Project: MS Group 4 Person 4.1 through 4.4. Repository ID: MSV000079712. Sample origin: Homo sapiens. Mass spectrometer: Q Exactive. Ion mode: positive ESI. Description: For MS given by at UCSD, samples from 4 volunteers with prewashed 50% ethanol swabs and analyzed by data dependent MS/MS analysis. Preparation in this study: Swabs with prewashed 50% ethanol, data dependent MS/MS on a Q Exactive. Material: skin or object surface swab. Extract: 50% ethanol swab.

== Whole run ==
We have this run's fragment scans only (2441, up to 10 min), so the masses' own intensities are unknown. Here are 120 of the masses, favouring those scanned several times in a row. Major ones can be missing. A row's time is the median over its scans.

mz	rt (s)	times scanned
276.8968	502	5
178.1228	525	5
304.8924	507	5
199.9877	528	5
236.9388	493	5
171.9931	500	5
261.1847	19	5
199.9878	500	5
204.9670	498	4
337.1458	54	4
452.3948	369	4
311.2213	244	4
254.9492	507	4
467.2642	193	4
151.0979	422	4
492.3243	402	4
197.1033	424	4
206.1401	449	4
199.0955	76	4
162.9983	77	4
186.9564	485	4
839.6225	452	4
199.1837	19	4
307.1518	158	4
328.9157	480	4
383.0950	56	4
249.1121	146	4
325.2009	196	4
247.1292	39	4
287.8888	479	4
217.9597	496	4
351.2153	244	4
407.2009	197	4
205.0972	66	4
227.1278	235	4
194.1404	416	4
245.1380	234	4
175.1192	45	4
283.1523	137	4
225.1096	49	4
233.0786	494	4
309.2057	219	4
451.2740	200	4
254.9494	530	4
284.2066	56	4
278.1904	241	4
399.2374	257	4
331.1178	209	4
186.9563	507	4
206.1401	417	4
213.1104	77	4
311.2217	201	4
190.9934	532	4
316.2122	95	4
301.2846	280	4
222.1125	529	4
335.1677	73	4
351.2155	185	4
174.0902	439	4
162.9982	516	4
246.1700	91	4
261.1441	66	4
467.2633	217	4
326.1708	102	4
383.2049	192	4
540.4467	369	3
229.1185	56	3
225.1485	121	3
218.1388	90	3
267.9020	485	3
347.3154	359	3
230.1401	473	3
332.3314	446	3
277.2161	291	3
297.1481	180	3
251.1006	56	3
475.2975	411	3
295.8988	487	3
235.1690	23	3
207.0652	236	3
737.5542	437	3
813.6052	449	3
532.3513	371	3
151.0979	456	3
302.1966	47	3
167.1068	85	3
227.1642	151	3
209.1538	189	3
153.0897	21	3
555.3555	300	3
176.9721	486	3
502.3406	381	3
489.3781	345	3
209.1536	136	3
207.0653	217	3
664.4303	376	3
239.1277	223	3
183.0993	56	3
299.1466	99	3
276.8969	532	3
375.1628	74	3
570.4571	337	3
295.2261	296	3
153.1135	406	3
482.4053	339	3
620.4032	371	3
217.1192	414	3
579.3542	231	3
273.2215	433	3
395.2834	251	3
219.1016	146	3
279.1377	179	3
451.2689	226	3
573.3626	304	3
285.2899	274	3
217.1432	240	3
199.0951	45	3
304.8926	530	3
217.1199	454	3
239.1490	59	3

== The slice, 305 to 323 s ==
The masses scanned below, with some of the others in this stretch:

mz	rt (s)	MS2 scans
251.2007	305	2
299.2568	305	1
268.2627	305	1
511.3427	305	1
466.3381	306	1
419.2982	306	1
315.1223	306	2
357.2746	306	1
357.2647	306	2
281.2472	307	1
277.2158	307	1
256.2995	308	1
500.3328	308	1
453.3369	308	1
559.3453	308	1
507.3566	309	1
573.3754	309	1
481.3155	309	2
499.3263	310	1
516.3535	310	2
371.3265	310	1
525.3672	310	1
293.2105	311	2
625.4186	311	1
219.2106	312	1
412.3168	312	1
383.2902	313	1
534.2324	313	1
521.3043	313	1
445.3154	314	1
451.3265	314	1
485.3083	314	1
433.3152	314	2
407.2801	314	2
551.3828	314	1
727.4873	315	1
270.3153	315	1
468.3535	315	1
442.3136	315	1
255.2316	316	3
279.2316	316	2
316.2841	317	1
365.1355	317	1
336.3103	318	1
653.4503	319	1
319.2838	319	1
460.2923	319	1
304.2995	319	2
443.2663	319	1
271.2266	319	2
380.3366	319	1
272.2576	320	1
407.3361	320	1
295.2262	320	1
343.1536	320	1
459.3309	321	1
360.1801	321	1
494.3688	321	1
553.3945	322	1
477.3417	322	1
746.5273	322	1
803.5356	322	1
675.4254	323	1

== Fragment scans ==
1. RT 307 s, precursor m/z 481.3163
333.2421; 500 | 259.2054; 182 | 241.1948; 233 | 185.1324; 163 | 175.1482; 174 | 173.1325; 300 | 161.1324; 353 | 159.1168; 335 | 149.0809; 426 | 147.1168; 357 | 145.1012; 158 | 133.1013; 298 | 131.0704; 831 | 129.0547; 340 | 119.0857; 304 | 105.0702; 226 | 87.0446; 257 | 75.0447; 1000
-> Ion formula probably C27H45O7+. (p = 0.63).
Assigned peaks: m/z 75.0447 C3H7O2+; m/z 87.0446 C4H7O2+; m/z 105.0702 C8H9+; m/z 119.0857 C9H11+; m/z 129.0547 C6H9O3+; m/z 131.0704 C6H11O3+; m/z 133.1013 C10H13+; m/z 145.1012 C11H13+; m/z 147.1168 C11H15+; m/z 149.0809 C6H13O4+; m/z 159.1168 C12H15+; m/z 161.1324 C12H17+; m/z 173.1325 C13H17+; m/z 175.1482 C13H19+; m/z 185.1324 C14H17+; m/z 241.1948 C18H25+; m/z 259.2054 C18H27O+; m/z 333.2421 C21H33O3+ loss of C6H12O4

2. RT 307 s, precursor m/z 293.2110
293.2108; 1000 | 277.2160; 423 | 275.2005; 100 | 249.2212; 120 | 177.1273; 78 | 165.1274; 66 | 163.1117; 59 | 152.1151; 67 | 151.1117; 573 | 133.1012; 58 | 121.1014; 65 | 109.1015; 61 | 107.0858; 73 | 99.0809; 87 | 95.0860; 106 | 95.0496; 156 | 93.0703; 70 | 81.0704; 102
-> Composition C18H29O3+; not identified further. (p = 1.00). Class: Fatty Acyls.
Assigned peaks: m/z 81.0704 C6H9+; m/z 93.0703 C7H9+; m/z 95.0496 C6H7O+ loss of C12H22O2; m/z 95.0860 C7H11+ loss of C11H18O3; m/z 99.0809 C6H11O+ loss of C12H18O2; m/z 107.0858 C8H11+ loss of C10H18O3; m/z 109.1015 C8H13+ loss of C10H16O3; m/z 121.1014 C9H13+ loss of C9H16O3; m/z 133.1012 C10H13+ loss of C8H16O3; m/z 151.1117 C10H15O+ loss of C8H14O2; m/z 163.1117 C11H15O+ loss of C7H14O2; m/z 165.1274 C11H17O+ loss of C7H12O2; m/z 177.1273 C12H17O+ loss of C6H12O2; m/z 249.2212 C17H29O+ loss of CO2; m/z 275.2005 C18H27O2+ loss of H2O; m/z 293.2108 C18H29O3+ (precursor)

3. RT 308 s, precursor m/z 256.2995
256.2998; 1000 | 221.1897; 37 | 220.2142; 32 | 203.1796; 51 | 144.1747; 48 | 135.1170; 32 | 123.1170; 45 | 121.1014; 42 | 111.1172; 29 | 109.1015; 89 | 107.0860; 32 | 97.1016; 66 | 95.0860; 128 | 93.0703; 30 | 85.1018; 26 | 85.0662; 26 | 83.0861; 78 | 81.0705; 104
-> Ion formula probably C17H38N+. A better scan would help confirm this.

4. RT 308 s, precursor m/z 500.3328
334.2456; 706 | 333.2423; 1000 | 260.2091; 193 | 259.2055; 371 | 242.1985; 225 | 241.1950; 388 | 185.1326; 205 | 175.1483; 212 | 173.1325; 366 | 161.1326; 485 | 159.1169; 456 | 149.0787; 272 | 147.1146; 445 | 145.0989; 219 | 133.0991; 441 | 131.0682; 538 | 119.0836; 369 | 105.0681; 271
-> Ion formula probably C27H47O8+. What was isolated is the M+1 isotope of that ion.

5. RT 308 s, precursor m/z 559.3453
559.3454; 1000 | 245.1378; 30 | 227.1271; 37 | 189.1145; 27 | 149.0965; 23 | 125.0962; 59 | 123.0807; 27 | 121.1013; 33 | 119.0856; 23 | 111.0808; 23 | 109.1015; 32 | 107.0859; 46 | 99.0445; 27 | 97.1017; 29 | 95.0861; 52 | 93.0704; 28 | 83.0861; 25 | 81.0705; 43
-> Ion formula probably C29H51O10+. This spectrum alone may not be enough to confirm it. (p = 0.54).
Assigned peaks: m/z 81.0705 C6H9+; m/z 83.0861 C6H11+; m/z 93.0704 C7H9+; m/z 95.0861 C7H11+; m/z 97.1017 C7H13+; m/z 99.0445 C5H7O2+; m/z 107.0859 C8H11+; m/z 109.1015 C8H13+; m/z 111.0808 C7H11O+; m/z 119.0856 C9H11+; m/z 121.1013 C9H13+; m/z 123.0807 C8H11O+; m/z 125.0962 C8H13O+; m/z 149.0965 C10H13O+; m/z 227.1271 C12H19O4+; m/z 245.1378 C12H21O5+; m/z 559.3454 C29H51O10+ (precursor)

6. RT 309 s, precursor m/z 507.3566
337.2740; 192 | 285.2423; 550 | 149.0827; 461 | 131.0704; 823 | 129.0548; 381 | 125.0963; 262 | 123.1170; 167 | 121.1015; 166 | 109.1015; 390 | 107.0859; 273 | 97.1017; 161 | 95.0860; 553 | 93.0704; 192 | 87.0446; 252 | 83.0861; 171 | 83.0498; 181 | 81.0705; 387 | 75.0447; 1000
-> By mass alone: 131.0704 C6H11O3+, 129.0548 C6H9O3+, 125.0963 C8H13O+, 123.1170 C9H15+, 121.1015 C9H13+, 109.1015 C8H13+, 107.0859 C8H11+, 97.1017 C7H13+, 95.0860 C7H11+, 93.0704 C7H9+, 87.0446 C4H7O2+, 83.0861 C6H11+, 83.0498 C5H7O+, 81.0705 C6H9+, 75.0447 C3H7O2+. Candidate ion formulas, none certain: C32H47N2O3+ 0.08.

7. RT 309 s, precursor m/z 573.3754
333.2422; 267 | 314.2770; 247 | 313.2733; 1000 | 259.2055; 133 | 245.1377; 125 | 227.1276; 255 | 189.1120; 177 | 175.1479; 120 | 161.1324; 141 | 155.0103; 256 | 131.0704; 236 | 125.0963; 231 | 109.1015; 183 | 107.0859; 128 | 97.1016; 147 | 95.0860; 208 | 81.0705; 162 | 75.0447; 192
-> By mass alone: 161.1324 C12H17+, 131.0704 C6H11O3+, 125.0963 C8H13O+, 109.1015 C8H13+, 107.0859 C8H11+, 97.1016 C7H13+, 95.0860 C7H11+, 81.0705 C6H9+, 75.0447 C3H7O2+. Candidate ion formulas, none certain: C32H54NaO7+ 0.21.

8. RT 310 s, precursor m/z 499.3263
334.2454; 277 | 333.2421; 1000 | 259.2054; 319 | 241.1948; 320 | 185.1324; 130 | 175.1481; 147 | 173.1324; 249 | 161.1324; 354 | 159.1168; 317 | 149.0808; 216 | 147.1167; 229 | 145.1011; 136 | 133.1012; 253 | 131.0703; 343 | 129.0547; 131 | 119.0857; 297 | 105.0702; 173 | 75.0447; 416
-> Composition C27H47O8+; not identified further. (p = 0.97).
Assigned peaks: m/z 75.0447 C3H7O2+; m/z 105.0702 C8H9+; m/z 119.0857 C9H11+; m/z 129.0547 C6H9O3+; m/z 131.0703 C6H11O3+; m/z 133.1012 C10H13+; m/z 145.1011 C11H13+; m/z 147.1167 C11H15+; m/z 149.0808 C6H13O4+; m/z 159.1168 C12H15+; m/z 161.1324 C12H17+; m/z 173.1324 C13H17+; m/z 175.1481 C13H19+; m/z 185.1324 C14H17+; m/z 241.1948 C18H25+; m/z 259.2054 C18H27O+; m/z 333.2421 C21H33O3+ loss of C6H14O5

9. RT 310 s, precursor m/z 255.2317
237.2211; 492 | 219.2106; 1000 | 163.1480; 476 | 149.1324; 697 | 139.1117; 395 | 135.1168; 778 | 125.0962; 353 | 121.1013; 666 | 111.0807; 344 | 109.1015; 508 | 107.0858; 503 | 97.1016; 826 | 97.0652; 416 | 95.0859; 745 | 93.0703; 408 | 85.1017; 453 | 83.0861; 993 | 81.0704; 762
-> Composition C16H31O2+; not identified further. (p = 1.00). Class: Fatty Acyls.
Assigned peaks: m/z 81.0704 C6H9+ loss of C10H22O2; m/z 83.0861 C6H11+ loss of C10H20O2; m/z 85.1017 C6H13+ loss of C10H18O2; m/z 93.0703 C7H9+; m/z 95.0859 C7H11+ loss of C9H20O2; m/z 97.0652 C6H9O+ loss of C10H22O; m/z 97.1016 C7H13+ loss of C9H18O2; m/z 107.0858 C8H11+; m/z 109.1015 C8H13+ loss of C8H18O2; m/z 111.0807 C7H11O+ loss of C9H20O; m/z 121.1013 C9H13+; m/z 125.0962 C8H13O+ loss of C8H18O; m/z 135.1168 C10H15+; m/z 139.1117 C9H15O+ loss of C7H16O; m/z 219.2106 C16H27+ loss of 2 H2O; m/z 237.2211 C16H29O+ loss of H2O

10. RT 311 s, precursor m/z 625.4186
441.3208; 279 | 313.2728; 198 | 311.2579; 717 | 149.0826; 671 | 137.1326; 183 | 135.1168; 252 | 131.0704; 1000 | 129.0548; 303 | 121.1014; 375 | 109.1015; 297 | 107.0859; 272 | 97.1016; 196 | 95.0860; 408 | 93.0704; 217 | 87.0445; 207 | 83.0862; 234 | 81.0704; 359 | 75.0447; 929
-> By mass alone: 137.1326 C10H17+, 135.1168 C10H15+, 129.0548 C6H9O3+, 121.1014 C9H13+, 109.1015 C8H13+, 107.0859 C8H11+, 97.1016 C7H13+, 95.0860 C7H11+, 93.0704 C7H9+, 87.0445 C4H7O2+, 83.0862 C6H11+, 81.0704 C6H9+, 75.0447 C3H7O2+. Candidate ion formulas, none certain: C32H57N4O8+ 0.08.

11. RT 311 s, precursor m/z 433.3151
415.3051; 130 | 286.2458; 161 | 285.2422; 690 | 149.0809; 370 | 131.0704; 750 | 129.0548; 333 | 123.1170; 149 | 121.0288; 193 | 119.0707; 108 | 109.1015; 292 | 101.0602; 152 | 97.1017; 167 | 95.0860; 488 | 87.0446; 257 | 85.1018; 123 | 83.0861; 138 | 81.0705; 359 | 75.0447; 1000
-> Ion formula probably C23H45O7+. (p = 0.63).
Assigned peaks: m/z 75.0447 C3H7O2+; m/z 81.0705 C6H9+; m/z 83.0861 C6H11+; m/z 85.1018 C6H13+; m/z 87.0446 C4H7O2+; m/z 95.0860 C7H11+; m/z 97.1017 C7H13+; m/z 101.0602 C5H9O2+; m/z 109.1015 C8H13+; m/z 119.0707 C5H11O3+; m/z 121.0288 C7H5O2+; m/z 123.1170 C9H15+; m/z 129.0548 C6H9O3+; m/z 131.0704 C6H11O3+; m/z 149.0809 C6H13O4+; m/z 285.2422 C17H33O3+ loss of C6H12O4; m/z 415.3051 C23H43O6+ loss of H2O

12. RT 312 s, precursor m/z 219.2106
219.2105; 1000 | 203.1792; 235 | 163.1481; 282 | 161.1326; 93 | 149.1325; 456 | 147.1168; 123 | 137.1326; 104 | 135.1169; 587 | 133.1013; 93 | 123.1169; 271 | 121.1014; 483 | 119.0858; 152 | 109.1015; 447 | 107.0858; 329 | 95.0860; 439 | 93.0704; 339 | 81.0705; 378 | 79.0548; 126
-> Composition C16H27+; not identified further. (p = 1.00).
Assigned peaks: m/z 79.0548 C6H7+ loss of C10H20; m/z 81.0705 C6H9+ loss of C10H18; m/z 93.0704 C7H9+ loss of C9H18; m/z 95.0860 C7H11+ loss of C9H16; m/z 107.0858 C8H11+ loss of C8H16; m/z 109.1015 C8H13+ loss of C8H14; m/z 119.0858 C9H11+ loss of C7H16; m/z 121.1014 C9H13+ loss of C7H14; m/z 123.1169 C9H15+ loss of C7H12; m/z 133.1013 C10H13+ loss of C6H14; m/z 135.1169 C10H15+ loss of C6H12; m/z 137.1326 C10H17+ loss of C6H10; m/z 147.1168 C11H15+ loss of C5H12; m/z 149.1325 C11H17+ loss of C5H10; m/z 161.1326 C12H17+ loss of C4H10; m/z 163.1481 C12H19+ loss of C4H8; m/z 203.1792 C15H23+ loss of CH4; m/z 219.2105 C16H27+ (precursor)

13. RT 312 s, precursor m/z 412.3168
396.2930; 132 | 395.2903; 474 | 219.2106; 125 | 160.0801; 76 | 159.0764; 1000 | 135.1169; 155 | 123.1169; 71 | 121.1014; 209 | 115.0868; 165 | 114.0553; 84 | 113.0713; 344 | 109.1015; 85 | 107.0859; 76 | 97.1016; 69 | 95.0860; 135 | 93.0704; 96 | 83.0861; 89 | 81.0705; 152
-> [M+H]+ of FA 16:1 amide of citrulline, C22H41N3O4; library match, given at the level the spectrum supports. Double-bond position and branching are not determined. Belongs to N-acyl amide.
Assigned peaks: m/z 81.0705 C6H9+; m/z 83.0861 C6H11+; m/z 93.0704 C7H9+; m/z 95.0860 C7H11+; m/z 97.1016 C7H13+; m/z 107.0859 C8H11+; m/z 109.1015 C8H13+; m/z 113.0713 C5H9N2O+; m/z 114.0553 C5H8NO2+; m/z 115.0868 C5H11N2O+; m/z 121.1014 C9H13+; m/z 123.1169 C9H15+; m/z 135.1169 C10H15+; m/z 159.0764 C6H11N2O3+; m/z 219.2106 C16H27+ loss of C6H15N3O4; m/z 395.2903 C22H39N2O4+ loss of NH3

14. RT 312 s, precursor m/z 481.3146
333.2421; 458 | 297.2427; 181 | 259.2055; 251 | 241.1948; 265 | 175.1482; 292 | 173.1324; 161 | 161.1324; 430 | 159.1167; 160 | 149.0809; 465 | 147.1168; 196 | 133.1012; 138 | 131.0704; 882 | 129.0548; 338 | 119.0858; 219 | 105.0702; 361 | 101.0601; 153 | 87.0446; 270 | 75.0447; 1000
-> Ion formula probably C27H45O7+. (p = 0.63).
Assigned peaks: m/z 75.0447 C3H7O2+; m/z 87.0446 C4H7O2+; m/z 101.0601 C5H9O2+; m/z 105.0702 C8H9+; m/z 119.0858 C9H11+; m/z 129.0548 C6H9O3+; m/z 131.0704 C6H11O3+; m/z 133.1012 C10H13+; m/z 147.1168 C11H15+; m/z 149.0809 C6H13O4+; m/z 159.1167 C12H15+; m/z 161.1324 C12H17+; m/z 173.1324 C13H17+; m/z 175.1482 C13H19+; m/z 241.1948 C18H25+; m/z 259.2055 C18H27O+; m/z 297.2427 C18H33O3+ loss of C9H12O4; m/z 333.2421 C21H33O3+ loss of C6H12O4

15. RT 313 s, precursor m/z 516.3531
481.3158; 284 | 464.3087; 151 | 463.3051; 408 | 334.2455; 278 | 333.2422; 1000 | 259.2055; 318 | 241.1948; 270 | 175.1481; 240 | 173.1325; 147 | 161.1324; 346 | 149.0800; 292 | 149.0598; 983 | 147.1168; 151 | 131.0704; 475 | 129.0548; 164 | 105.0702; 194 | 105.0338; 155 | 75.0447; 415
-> Ion formula probably C27H50NO8+. Another ion of the same compound would help confirm this. (p = 0.85).
Assigned peaks: m/z 75.0447 C3H7O2+; m/z 105.0338 C7H5O+; m/z 105.0702 C8H9+; m/z 129.0548 C6H9O3+; m/z 131.0704 C6H11O3+; m/z 147.1168 C11H15+; m/z 149.0598 C9H9O2+; m/z 161.1324 C12H17+; m/z 173.1325 C13H17+; m/z 175.1481 C13H19+; m/z 241.1948 C18H25+; m/z 259.2055 C18H27O+; m/z 463.3051 C27H43O6+ loss of 2 H2O + NH3; m/z 481.3158 C27H45O7+ loss of H2O + NH3

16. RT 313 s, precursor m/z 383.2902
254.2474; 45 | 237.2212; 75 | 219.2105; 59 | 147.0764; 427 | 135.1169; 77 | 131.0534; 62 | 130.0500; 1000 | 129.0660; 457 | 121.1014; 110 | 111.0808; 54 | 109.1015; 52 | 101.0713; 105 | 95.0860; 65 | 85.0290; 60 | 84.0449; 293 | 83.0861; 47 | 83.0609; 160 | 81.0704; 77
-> A weak lead: FA 16:1 amide of glutamine, C21H38N2O4, [M+H]+. (p = 0.58).
Assigned peaks: m/z 81.0704 C6H9+; m/z 83.0609 C4H7N2+; m/z 83.0861 C6H11+; m/z 84.0449 C4H6NO+; m/z 85.0290 C4H5O2+; m/z 95.0860 C7H11+; m/z 101.0713 C4H9N2O+; m/z 109.1015 C8H13+; m/z 111.0808 C7H11O+; m/z 121.1014 C9H13+; m/z 129.0660 C5H9N2O2+; m/z 130.0500 C5H8NO3+; m/z 135.1169 C10H15+; m/z 147.0764 C5H11N2O3+; m/z 219.2105 C16H27+ loss of C5H12N2O4; m/z 237.2212 C16H29O+ loss of C5H10N2O3; m/z 254.2474 C16H32NO+ loss of C5H7NO3

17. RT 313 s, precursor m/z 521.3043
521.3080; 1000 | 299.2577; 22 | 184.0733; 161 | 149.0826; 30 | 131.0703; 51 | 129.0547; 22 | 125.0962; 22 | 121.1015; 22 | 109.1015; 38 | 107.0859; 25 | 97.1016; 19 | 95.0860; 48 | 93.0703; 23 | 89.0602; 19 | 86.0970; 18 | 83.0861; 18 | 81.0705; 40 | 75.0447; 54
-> By mass alone: 125.0962 C8H13O+, 121.1015 C9H13+, 109.1015 C8H13+, 107.0859 C8H11+, 97.1016 C7H13+, 95.0860 C7H11+, 93.0703 C7H9+, 89.0602 C4H9O2+, 86.0970 C5H12N+, 83.0861 C6H11+, 81.0705 C6H9+, 75.0447 C3H7O2+. Candidate ion formulas, none certain: C28H45N2O5S+ 0.37.

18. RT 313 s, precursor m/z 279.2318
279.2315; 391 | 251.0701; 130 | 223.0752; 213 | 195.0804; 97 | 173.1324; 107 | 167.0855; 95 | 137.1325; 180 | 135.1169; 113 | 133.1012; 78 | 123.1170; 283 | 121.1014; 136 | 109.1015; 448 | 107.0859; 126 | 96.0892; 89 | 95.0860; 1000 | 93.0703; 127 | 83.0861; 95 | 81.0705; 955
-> Composition C18H31O2+; not identified further. (p = 1.00). Class: Fatty Acyls.
Assigned peaks: m/z 81.0705 C6H9+ loss of C12H22O2; m/z 83.0861 C6H11+ loss of C12H20O2; m/z 93.0703 C7H9+ loss of C11H22O2; m/z 95.0860 C7H11+ loss of C11H20O2; m/z 107.0859 C8H11+ loss of C10H20O2; m/z 109.1015 C8H13+ loss of C10H18O2; m/z 121.1014 C9H13+ loss of C9H18O2; m/z 123.1170 C9H15+ loss of C9H16O2; m/z 133.1012 C10H13+ loss of C8H18O2; m/z 135.1169 C10H15+ loss of C8H16O2; m/z 137.1325 C10H17+ loss of C8H14O2; m/z 279.2315 C18H31O2+ (precursor)

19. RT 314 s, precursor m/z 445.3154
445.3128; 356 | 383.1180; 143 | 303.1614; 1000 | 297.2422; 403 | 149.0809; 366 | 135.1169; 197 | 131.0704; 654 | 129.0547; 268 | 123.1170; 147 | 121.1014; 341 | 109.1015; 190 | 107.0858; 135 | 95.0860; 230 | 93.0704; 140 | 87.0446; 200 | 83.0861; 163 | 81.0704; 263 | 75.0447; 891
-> C24H45O7+; most likely C24H44O7 as [M+H]+. No structure assigned. (p = 0.76).
Assigned peaks: m/z 75.0447 C3H7O2+; m/z 81.0704 C6H9+; m/z 83.0861 C6H11+; m/z 87.0446 C4H7O2+; m/z 93.0704 C7H9+; m/z 95.0860 C7H11+; m/z 107.0858 C8H11+; m/z 109.1015 C8H13+; m/z 121.1014 C9H13+; m/z 123.1170 C9H15+; m/z 129.0547 C6H9O3+; m/z 131.0704 C6H11O3+; m/z 135.1169 C10H15+; m/z 149.0809 C6H13O4+; m/z 297.2422 C18H33O3+ loss of C6H12O4; m/z 445.3128 C24H45O7+ (precursor)

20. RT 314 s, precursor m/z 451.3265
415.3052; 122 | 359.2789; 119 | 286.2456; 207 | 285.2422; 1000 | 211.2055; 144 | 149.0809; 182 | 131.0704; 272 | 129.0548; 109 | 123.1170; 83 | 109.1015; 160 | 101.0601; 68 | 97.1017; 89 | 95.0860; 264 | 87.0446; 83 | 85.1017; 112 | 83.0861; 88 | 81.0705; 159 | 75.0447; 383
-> C23H47O8+; most likely C23H46O8 as [M+H]+. No structure assigned. (p = 1.00). Class: Glycerolipids.
Assigned peaks: m/z 75.0447 C3H7O2+; m/z 81.0705 C6H9+; m/z 83.0861 C6H11+; m/z 85.1017 C6H13+; m/z 87.0446 C4H7O2+; m/z 95.0860 C7H11+; m/z 97.1017 C7H13+; m/z 101.0601 C5H9O2+; m/z 109.1015 C8H13+; m/z 123.1170 C9H15+; m/z 129.0548 C6H9O3+; m/z 131.0704 C6H11O3+; m/z 149.0809 C6H13O4+; m/z 211.2055 C14H27O+; m/z 285.2422 C17H33O3+ loss of C6H14O5; m/z 359.2789 C20H39O5+ loss of C3H8O3; m/z 415.3052 C23H43O6+ loss of 2 H2O

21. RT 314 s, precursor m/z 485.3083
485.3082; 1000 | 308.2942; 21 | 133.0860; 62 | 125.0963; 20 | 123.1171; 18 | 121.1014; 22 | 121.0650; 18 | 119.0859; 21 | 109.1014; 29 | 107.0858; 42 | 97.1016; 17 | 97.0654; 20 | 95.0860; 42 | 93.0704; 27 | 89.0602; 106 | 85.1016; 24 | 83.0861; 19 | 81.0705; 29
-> By mass alone: 125.0963 C8H13O+, 123.1171 C9H15+, 121.1014 C9H13+, 121.0650 C8H9O+, 119.0859 C9H11+, 109.1014 C8H13+, 107.0858 C8H11+, 97.1016 C7H13+, 97.0654 C6H9O+, 95.0860 C7H11+, 93.0704 C7H9+, 89.0602 C4H9O2+, 85.1016 C6H13+, 83.0861 C6H11+, 81.0705 C6H9+. Candidate ion formulas, none certain: C26H45O8+ 0.11.

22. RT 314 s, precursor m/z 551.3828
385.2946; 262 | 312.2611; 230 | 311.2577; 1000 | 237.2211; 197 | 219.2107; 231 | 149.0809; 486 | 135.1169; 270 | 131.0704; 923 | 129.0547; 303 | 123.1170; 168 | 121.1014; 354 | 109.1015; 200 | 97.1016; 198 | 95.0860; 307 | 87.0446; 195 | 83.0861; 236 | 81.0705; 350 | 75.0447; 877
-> By mass alone: 135.1169 C10H15+, 129.0547 C6H9O3+, 123.1170 C9H15+, 121.1014 C9H13+, 109.1015 C8H13+, 97.1016 C7H13+, 95.0860 C7H11+, 87.0446 C4H7O2+, 83.0861 C6H11+, 81.0705 C6H9+, 75.0447 C3H7O2+. Candidate ion formulas, none certain: C27H56N2O7P+ 0.21.

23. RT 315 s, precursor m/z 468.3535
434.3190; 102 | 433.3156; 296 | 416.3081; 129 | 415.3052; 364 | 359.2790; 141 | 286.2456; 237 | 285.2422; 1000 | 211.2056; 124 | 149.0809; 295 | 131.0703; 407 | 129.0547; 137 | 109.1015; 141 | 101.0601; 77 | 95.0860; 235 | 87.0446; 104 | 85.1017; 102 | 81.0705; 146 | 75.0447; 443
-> Elutes with scan 20, and the two masses fit one molecule, C23H46O8, as [M+H]+ there and [M+NH4]+ here. So this ion is probably C23H50NO8+.
Assigned peaks: m/z 75.0447 C3H7O2+; m/z 81.0705 C6H9+; m/z 85.1017 C6H13+; m/z 87.0446 C4H7O2+; m/z 95.0860 C7H11+; m/z 101.0601 C5H9O2+; m/z 109.1015 C8H13+; m/z 129.0547 C6H9O3+; m/z 131.0703 C6H11O3+; m/z 149.0809 C6H13O4+; m/z 211.2056 C14H27O+; m/z 359.2790 C20H39O5+; m/z 415.3052 C23H43O6+ loss of 2 H2O + NH3; m/z 433.3156 C23H45O7+ loss of H2O + NH3

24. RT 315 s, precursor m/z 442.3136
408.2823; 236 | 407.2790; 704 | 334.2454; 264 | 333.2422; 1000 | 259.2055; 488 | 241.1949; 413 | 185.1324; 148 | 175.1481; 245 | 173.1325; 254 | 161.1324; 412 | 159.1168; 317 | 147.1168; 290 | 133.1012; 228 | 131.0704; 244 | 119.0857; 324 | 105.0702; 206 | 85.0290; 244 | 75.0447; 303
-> By mass alone: 173.1325 C13H17+, 161.1324 C12H17+, 159.1168 C12H15+, 147.1168 C11H15+, 133.1012 C10H13+, 131.0704 C6H11O3+, 119.0857 C9H11+, 105.0702 C8H9+, 85.0290 C4H5O2+, 75.0447 C3H7O2+.

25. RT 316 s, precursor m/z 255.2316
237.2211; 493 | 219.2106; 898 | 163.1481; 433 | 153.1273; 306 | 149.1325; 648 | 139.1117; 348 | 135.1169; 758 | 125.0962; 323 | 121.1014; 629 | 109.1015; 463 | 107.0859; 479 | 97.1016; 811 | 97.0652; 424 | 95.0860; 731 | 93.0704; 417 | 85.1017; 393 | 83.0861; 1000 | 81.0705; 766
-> Composition C16H31O2+; not identified further. (p = 1.00). Class: Fatty Acyls.
Assigned peaks: m/z 81.0705 C6H9+ loss of C10H22O2; m/z 83.0861 C6H11+ loss of C10H20O2; m/z 85.1017 C6H13+ loss of C10H18O2; m/z 93.0704 C7H9+; m/z 95.0860 C7H11+ loss of C9H20O2; m/z 97.0652 C6H9O+ loss of C10H22O; m/z 97.1016 C7H13+ loss of C9H18O2; m/z 107.0859 C8H11+; m/z 109.1015 C8H13+ loss of C8H18O2; m/z 121.1014 C9H13+; m/z 125.0962 C8H13O+ loss of C8H18O; m/z 135.1169 C10H15+; m/z 139.1117 C9H15O+ loss of C7H16O; m/z 153.1273 C10H17O+ loss of C6H14O; m/z 219.2106 C16H27+ loss of 2 H2O; m/z 237.2211 C16H29O+ loss of H2O

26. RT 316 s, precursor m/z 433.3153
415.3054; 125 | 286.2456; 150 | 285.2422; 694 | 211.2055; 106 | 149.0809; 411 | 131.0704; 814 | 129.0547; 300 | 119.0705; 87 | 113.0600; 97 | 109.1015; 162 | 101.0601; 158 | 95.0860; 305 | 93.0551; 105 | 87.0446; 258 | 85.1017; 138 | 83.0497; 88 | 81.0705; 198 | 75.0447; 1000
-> Elutes with scan 20, and together they fit one molecule, C23H46O8, as [M+H]+ there and [M+H-H2O]+ here. The ion is then C23H45O7+.
Assigned peaks: m/z 75.0447 C3H7O2+; m/z 81.0705 C6H9+; m/z 83.0497 C5H7O+; m/z 85.1017 C6H13+; m/z 87.0446 C4H7O2+; m/z 93.0551 C3H9O3+; m/z 95.0860 C7H11+; m/z 101.0601 C5H9O2+; m/z 109.1015 C8H13+; m/z 113.0600 C6H9O2+; m/z 119.0705 C5H11O3+; m/z 129.0547 C6H9O3+; m/z 131.0704 C6H11O3+; m/z 149.0809 C6H13O4+; m/z 211.2055 C14H27O+; m/z 285.2422 C17H33O3+ loss of C6H12O4; m/z 415.3054 C23H43O6+ loss of H2O

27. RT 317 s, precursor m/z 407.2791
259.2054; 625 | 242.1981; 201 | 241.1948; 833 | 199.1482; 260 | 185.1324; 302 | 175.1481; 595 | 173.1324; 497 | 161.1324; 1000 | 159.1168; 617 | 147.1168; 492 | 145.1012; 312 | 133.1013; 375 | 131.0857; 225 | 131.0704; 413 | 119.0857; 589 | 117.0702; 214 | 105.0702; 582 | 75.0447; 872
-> Composition C24H39O5+; not identified further. (p = 0.96).
Assigned peaks: m/z 75.0447 C3H7O2+; m/z 105.0702 C8H9+; m/z 117.0702 C9H9+; m/z 119.0857 C9H11+; m/z 131.0704 C6H11O3+; m/z 131.0857 C10H11+; m/z 133.1013 C10H13+; m/z 145.1012 C11H13+; m/z 147.1168 C11H15+; m/z 159.1168 C12H15+; m/z 161.1324 C12H17+; m/z 173.1324 C13H17+; m/z 175.1481 C13H19+; m/z 185.1324 C14H17+; m/z 199.1482 C15H19+; m/z 241.1948 C18H25+ loss of C6H14O5; m/z 259.2054 C18H27O+ loss of C6H12O4

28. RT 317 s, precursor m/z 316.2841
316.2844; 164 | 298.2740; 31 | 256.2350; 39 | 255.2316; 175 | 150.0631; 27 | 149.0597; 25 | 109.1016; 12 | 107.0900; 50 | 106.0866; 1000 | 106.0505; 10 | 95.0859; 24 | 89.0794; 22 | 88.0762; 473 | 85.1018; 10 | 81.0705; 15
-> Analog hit: Lauryl diethanolamide | CCCCCCCCCCCC(=O)N(CCO)CCO | [M+H]+ | delta +28.0313 | +C2H4. So [M+H]+ of C18H37NO3. Most simply C2H4 more (chain two carbons longer, or two methyls), position undetermined. The scaffold is a hypothesis.
Assigned peaks: m/z 81.0705 C6H9+; m/z 85.1018 C6H13+; m/z 88.0762 C4H10NO+; m/z 95.0859 C7H11+; m/z 106.0866 C4H12NO2+; m/z 109.1016 C8H13+; m/z 255.2316 C16H31O2+ loss of C2H7NO; m/z 298.2740 C18H36NO2+ loss of H2O; m/z 316.2844 C18H38NO3+ (precursor)

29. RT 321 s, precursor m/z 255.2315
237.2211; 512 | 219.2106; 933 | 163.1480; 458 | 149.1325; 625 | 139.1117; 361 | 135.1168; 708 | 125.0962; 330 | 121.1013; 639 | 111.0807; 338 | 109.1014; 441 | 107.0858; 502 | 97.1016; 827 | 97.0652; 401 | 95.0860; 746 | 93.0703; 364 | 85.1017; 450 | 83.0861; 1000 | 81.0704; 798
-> Composition C16H31O2+; not identified further. (p = 1.00). Class: Fatty Acyls.
Assigned peaks: m/z 81.0704 C6H9+ loss of C10H22O2; m/z 83.0861 C6H11+ loss of C10H20O2; m/z 85.1017 C6H13+ loss of C10H18O2; m/z 93.0703 C7H9+; m/z 95.0860 C7H11+ loss of C9H20O2; m/z 97.0652 C6H9O+ loss of C10H22O; m/z 97.1016 C7H13+ loss of C9H18O2; m/z 107.0858 C8H11+; m/z 109.1014 C8H13+ loss of C8H18O2; m/z 111.0807 C7H11O+ loss of C9H20O; m/z 121.1013 C9H13+; m/z 125.0962 C8H13O+ loss of C8H18O; m/z 135.1168 C10H15+; m/z 139.1117 C9H15O+ loss of C7H16O; m/z 219.2106 C16H27+ loss of 2 H2O; m/z 237.2211 C16H29O+ loss of H2O

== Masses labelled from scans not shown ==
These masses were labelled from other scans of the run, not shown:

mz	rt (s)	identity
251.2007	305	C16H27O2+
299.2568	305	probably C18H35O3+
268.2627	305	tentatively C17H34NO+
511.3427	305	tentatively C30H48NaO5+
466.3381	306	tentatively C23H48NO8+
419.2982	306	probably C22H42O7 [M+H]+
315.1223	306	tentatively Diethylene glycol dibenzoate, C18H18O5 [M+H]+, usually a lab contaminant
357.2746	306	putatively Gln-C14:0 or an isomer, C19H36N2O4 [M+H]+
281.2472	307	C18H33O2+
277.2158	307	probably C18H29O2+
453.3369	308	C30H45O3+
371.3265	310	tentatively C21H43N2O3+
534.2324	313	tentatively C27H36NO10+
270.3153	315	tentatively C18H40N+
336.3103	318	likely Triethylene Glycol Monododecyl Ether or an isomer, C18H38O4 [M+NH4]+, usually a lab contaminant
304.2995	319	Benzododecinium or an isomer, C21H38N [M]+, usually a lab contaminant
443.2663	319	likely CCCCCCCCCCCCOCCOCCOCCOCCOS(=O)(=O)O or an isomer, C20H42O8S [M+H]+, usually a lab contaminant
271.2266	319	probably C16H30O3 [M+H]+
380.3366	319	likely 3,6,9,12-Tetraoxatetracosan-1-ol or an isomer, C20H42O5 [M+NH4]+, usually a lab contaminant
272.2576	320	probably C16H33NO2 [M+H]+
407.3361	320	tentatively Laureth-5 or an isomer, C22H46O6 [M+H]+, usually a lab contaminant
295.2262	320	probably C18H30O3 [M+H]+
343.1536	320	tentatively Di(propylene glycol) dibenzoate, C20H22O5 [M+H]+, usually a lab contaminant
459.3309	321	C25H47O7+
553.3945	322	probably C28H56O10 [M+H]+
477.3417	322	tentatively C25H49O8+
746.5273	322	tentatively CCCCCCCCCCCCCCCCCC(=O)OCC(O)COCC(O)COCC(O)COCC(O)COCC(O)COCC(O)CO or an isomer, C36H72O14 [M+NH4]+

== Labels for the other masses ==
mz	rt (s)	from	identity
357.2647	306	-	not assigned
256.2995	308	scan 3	tentatively C17H38N+
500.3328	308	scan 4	perhaps an isotope peak of C27H47O8+
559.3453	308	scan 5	tentatively C29H51O10+
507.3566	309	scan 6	not assigned
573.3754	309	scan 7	not assigned
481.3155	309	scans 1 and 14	tentatively C27H45O7+
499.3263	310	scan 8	C27H47O8+
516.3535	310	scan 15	tentatively C27H50NO8+
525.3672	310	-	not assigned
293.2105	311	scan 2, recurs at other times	C18H29O3+ (perhaps background, or a peak's tail)
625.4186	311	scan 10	not assigned
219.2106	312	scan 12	C16H27+
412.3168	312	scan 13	putatively FA 16:1 amide of citrulline, C22H41N3O4 [M+H]+
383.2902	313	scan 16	tentatively FA 16:1 amide of glutamine, C21H38N2O4 [M+H]+
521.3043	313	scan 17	not assigned
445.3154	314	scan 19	probably C24H44O7 [M+H]+
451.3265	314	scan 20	probably C23H46O8 [M+H]+
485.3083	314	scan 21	not assigned
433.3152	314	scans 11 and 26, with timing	probably [M+H-H2O]+ of the molecule that gives 451.3265 (C23H46O8)
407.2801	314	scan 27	C24H39O5+
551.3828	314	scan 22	not assigned
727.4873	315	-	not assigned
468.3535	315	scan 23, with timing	probably [M+NH4]+ of the molecule that gives 451.3265 (C23H46O8)
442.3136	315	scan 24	not assigned
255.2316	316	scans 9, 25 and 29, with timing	probably [M+H-NH3]+ of the molecule that gives 272.2576 (C16H33NO2)
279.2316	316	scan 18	C18H31O2+
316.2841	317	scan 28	probably C18H37NO3 [M+H]+
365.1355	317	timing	probably [M+Na]+ of the molecule that gives 343.1536 (tentatively Di(propylene glycol) dibenzoate), usually a lab contaminant
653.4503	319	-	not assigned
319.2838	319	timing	probably [M+H]+ of the molecule that gives 336.3103 (likely Triethylene Glycol Monododecyl Ether or an isomer), usually a lab contaminant
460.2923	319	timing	probably [M+NH4]+ of the molecule that gives 443.2663 (likely CCCCCCCCCCCCOCCOCCOCCOCCOS(=O)(=O)O or an isomer), usually a lab contaminant
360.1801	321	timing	probably [M+NH4]+ of the molecule that gives 343.1536 (tentatively Di(propylene glycol) dibenzoate), usually a lab contaminant
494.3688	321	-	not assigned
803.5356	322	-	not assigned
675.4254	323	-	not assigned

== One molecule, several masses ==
- At 314 s, 3 masses probably come from one molecule, C23H46O8: 451.3265 [M+H]+, 468.3535 [M+NH4]+ and 433.3152 [M+H-H2O]+.
- At 318 s, 2 masses probably come from one molecule, likely Triethylene Glycol Monododecyl Ether or an isomer (C18H38O4), usually a lab contaminant: 336.3103 [M+NH4]+ and 319.2838 [M+H]+.
- At 319 s, 2 masses probably come from one molecule, likely CCCCCCCCCCCCOCCOCCOCCOCCOS(=O)(=O)O or an isomer (C20H42O8S), usually a lab contaminant: 443.2663 [M+H]+ and 460.2923 [M+NH4]+.
- At 320 s, 2 masses probably come from one molecule, C16H33NO2: 272.2576 [M+H]+ and 255.2316 [M+H-NH3]+.
- At 320 s, 3 masses probably come from one molecule, tentatively Di(propylene glycol) dibenzoate (C20H22O5), usually a lab contaminant: 343.1536 [M+H]+, 365.1355 [M+Na]+ and 360.1801 [M+NH4]+.